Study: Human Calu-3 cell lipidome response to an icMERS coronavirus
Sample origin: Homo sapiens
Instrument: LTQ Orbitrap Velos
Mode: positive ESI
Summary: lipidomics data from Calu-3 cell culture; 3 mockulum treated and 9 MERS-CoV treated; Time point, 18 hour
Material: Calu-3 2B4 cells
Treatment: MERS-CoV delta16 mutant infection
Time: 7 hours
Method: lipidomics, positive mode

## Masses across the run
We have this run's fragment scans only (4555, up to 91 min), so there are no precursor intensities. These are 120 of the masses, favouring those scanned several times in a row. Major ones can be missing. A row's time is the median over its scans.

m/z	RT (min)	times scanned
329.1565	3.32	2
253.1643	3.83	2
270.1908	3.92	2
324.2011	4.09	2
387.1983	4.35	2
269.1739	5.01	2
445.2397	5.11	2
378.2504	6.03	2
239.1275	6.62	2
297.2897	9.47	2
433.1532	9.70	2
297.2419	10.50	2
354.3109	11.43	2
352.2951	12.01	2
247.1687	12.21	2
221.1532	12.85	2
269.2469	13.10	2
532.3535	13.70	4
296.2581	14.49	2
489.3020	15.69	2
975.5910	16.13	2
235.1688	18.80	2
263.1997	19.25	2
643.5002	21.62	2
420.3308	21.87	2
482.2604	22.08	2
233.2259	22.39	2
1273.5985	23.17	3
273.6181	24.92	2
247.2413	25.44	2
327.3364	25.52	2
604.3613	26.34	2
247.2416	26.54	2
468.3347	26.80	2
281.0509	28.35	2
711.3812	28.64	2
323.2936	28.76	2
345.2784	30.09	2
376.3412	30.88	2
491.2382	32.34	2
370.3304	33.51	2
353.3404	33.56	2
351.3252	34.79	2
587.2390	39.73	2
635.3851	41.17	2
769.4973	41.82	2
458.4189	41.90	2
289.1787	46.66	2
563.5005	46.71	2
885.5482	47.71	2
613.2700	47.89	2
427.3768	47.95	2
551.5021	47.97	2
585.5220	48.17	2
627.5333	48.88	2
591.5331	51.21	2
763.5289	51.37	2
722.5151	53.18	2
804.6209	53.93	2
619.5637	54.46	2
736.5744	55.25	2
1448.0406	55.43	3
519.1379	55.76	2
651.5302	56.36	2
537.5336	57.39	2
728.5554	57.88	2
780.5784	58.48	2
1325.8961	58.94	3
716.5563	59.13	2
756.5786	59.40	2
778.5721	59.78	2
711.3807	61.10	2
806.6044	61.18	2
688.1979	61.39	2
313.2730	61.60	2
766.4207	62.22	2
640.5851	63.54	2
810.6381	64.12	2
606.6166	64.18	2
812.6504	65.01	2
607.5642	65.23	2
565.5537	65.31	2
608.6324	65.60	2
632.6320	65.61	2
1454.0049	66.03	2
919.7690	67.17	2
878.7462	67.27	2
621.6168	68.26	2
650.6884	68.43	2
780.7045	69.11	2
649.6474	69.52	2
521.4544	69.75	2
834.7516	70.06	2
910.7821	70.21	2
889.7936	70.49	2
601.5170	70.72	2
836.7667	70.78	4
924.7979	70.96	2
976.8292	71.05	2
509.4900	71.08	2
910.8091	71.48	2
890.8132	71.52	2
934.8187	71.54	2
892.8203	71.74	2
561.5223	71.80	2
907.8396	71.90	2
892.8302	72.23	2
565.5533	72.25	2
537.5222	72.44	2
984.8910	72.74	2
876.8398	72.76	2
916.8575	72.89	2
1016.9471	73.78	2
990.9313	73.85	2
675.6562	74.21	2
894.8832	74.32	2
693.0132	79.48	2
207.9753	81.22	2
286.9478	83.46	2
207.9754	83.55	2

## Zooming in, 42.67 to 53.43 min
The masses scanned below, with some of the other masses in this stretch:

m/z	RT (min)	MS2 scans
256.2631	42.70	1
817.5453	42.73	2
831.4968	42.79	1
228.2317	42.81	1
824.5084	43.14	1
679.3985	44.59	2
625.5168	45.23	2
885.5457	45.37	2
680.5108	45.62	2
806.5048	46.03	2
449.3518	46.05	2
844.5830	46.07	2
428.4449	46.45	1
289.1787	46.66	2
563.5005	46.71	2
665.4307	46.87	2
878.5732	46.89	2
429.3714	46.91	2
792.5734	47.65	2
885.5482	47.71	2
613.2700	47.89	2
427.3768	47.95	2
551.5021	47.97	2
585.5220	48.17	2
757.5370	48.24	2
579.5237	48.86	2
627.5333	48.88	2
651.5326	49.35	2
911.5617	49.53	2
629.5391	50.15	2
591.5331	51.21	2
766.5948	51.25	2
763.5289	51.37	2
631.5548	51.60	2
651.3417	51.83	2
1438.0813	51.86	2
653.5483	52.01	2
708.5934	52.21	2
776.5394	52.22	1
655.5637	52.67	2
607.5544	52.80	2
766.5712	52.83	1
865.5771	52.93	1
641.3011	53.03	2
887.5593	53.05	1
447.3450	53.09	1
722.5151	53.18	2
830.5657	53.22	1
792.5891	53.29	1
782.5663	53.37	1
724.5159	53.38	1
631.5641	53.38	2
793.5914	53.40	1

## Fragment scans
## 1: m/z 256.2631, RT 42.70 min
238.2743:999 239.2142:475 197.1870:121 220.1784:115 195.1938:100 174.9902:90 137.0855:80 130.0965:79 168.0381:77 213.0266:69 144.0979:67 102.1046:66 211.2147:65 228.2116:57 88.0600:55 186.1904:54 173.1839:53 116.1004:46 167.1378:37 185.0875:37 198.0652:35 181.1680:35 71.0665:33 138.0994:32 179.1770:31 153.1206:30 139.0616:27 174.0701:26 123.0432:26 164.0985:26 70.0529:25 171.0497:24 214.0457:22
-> Ion formula probably C16H34NO+. Some main peaks are unassigned, so the spectrum may be mixed.

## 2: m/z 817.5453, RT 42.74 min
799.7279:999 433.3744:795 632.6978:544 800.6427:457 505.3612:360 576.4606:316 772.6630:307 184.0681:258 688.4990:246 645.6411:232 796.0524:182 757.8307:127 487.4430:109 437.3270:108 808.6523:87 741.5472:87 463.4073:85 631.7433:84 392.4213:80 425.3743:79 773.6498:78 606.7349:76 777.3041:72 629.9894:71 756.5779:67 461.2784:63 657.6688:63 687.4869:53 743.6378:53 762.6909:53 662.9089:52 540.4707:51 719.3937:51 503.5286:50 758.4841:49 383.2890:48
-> Ion formula probably C46H78N2O8P+. This scan alone may not settle the call.

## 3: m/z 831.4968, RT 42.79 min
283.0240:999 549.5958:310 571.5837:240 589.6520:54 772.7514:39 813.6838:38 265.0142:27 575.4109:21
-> Likely the lipid PI 32:1 (C41H77O13P, [M+Na]+).

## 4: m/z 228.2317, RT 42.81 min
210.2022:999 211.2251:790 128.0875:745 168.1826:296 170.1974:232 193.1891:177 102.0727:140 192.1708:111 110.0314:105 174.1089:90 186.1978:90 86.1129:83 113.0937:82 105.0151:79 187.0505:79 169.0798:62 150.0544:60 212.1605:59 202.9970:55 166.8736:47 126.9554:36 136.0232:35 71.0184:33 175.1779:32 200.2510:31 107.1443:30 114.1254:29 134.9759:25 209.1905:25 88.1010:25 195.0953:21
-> Ion formula probably C14H30NO+. This scan alone may not settle the call. Some main peaks are unassigned, so the spectrum may be mixed.

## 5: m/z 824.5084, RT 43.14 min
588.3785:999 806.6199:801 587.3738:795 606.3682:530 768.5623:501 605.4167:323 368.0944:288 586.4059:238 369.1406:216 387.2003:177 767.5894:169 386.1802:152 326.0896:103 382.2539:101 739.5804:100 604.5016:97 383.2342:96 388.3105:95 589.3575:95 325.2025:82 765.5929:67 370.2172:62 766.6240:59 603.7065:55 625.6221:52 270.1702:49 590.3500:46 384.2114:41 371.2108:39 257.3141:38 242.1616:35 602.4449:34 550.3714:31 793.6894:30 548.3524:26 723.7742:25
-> Ion formula probably C48H69N3NaO7+. What was isolated is the M+2 isotope of that ion.

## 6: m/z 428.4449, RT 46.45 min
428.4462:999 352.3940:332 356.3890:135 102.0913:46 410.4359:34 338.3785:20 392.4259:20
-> The ion is C27H58NO2+.
Peaks:
  102.0913 = C5H12NO+
  338.3785 = C23H48N+ loss of C4H10O2
  352.3940 = C24H50N+ loss of C3H8O2
  356.3890 = C23H50NO+ loss of C4H8O
  392.4259 = C27H54N+ loss of 2 H2O
  410.4359 = C27H56NO+ loss of H2O
  428.4462 = C27H58NO2+ (precursor)

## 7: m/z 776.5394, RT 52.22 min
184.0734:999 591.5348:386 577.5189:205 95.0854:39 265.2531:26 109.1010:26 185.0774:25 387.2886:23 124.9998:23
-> Level 3: PS 35:1 | C41H78NO10P | [M+H]+.
Peaks:
  577.5189 = C37H69O4+ loss of C4H10NO6P
  591.5348 = C38H71O4+ loss of C3H8NO6P

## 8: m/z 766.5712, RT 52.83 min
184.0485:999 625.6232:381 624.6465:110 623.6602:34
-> Ion formula probably C44H81NO7P+. This scan alone may not settle the call.

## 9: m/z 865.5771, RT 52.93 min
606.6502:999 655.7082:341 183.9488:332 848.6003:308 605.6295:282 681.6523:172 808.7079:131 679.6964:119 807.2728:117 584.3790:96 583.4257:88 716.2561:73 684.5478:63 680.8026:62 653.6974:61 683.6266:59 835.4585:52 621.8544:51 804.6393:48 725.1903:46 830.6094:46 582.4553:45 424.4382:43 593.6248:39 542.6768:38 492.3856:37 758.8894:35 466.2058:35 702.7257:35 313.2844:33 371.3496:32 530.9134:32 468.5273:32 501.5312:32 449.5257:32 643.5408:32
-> Ion formula probably C45H86O13P+. This ion alone may not settle the call. Some main peaks are unassigned, so the spectrum may be mixed.

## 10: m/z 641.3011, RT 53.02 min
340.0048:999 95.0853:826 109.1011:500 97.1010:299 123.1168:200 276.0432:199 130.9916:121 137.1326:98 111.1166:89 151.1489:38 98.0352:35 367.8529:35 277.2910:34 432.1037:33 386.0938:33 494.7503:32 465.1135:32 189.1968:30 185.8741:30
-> Low-mass fragments fit 137.1326 C10H17+, 123.1168 C9H15+, 111.1166 C8H15+, 109.1011 C8H13+, 97.1010 C7H13+, 95.0853 C7H11+.

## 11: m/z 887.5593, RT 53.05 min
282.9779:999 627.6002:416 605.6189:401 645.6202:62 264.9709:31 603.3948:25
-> Tentatively the lipid PI 36:1 (C45H85O13P, [M+Na]+). This scan alone may not settle the call.
Peaks:
  645.6202 = C43H81O3+

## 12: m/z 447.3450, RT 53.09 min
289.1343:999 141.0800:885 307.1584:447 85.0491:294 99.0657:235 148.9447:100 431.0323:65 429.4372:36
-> Ion formula probably C28H47O4+. This scan alone may not settle the call. Some main peaks are unassigned, so the spectrum may be mixed.

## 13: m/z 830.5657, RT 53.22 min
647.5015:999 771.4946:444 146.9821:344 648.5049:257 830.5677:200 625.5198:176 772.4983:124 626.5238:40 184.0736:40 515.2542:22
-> Ion C46H82NNaO8P+, likely [M+Na]+ of C46H82NO8P; structure open.
Peaks:
  146.9821 = C2H5NaO4P+
  771.4946 = C43H73NaO8P+ loss of C3H9N
  830.5677 = C46H82NNaO8P+ (precursor)

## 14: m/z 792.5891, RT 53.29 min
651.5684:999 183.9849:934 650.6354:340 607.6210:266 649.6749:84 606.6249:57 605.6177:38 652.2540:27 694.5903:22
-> Ion formula probably C46H83NO7P+. Some main peaks are unassigned, so the spectrum may be mixed.

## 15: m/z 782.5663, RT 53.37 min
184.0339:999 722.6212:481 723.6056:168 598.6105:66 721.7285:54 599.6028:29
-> Ion formula probably C44H81NO8P+. This scan alone may not settle the call.

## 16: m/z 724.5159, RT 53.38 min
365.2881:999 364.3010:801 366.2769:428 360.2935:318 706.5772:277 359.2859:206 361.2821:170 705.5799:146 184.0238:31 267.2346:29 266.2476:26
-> Ion formula probably C41H73NO7P+. What was isolated is the M+2 isotope of that ion.

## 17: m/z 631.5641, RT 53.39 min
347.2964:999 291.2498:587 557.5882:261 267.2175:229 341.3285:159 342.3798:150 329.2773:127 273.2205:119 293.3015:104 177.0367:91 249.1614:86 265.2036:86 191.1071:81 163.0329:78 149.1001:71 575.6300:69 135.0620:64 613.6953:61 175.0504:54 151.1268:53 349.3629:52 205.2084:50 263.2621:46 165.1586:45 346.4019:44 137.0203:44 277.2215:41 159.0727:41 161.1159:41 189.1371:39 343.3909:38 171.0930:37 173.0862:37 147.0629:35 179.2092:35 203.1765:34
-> Ion formula probably C41H75O4+.

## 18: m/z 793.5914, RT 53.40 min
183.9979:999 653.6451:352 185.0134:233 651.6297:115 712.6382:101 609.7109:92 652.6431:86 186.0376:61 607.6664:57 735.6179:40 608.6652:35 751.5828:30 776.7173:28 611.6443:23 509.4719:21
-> Ion formula probably C46H83NO7P+. What was isolated is the M+1 isotope of that ion.

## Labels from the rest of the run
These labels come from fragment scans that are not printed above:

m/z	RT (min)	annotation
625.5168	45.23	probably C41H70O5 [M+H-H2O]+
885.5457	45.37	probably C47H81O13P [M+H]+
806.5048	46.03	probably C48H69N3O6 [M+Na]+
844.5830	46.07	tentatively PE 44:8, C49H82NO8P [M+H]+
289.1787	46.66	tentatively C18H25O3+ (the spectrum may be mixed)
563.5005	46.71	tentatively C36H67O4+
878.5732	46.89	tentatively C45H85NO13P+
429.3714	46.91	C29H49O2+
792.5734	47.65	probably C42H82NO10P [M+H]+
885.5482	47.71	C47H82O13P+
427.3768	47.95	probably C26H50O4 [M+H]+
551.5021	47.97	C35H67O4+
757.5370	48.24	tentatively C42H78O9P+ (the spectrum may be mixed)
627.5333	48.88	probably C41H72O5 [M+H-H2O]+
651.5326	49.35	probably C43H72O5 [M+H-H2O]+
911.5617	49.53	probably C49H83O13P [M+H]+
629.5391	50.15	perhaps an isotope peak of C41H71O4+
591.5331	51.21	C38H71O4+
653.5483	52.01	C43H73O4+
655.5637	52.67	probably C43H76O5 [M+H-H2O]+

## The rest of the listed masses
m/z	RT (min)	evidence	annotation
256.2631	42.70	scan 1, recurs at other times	tentatively C16H34NO+ (the spectrum may be mixed) (perhaps background, or a peak's tail)
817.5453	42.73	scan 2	tentatively C46H78N2O8P+
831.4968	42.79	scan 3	likely PI 32:1, C41H77O13P [M+Na]+
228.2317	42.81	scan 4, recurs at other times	tentatively C14H30NO+ (the spectrum may be mixed) (perhaps background, or a peak's tail)
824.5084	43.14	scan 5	perhaps an isotope peak of C48H69N3NaO7+
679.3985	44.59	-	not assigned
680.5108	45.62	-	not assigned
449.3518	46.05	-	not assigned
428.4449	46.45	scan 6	C27H58NO2+
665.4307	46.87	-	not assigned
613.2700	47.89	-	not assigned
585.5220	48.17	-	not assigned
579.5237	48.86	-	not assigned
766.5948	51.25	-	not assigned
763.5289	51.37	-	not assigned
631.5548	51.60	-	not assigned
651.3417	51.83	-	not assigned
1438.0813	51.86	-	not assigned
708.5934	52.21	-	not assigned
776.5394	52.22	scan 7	PS 35:1, C41H78NO10P [M+H]+
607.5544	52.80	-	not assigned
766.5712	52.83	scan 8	tentatively C44H81NO7P+
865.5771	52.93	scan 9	tentatively C45H86O13P+ (the spectrum may be mixed)
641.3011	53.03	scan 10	not assigned
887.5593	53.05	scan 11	tentatively PI 36:1, C45H85O13P [M+Na]+
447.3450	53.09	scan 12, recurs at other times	tentatively C28H47O4+ (the spectrum may be mixed) (perhaps background, or a peak's tail)
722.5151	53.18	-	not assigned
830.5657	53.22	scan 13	probably C46H82NO8P [M+Na]+
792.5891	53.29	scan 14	tentatively C46H83NO7P+ (the spectrum may be mixed)
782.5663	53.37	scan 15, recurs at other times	tentatively C44H81NO8P+ (perhaps background, or a peak's tail)
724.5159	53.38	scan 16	perhaps an isotope peak of C41H73NO7P+
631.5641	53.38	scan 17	tentatively C41H75O4+
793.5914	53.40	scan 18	perhaps an isotope peak of C46H83NO7P+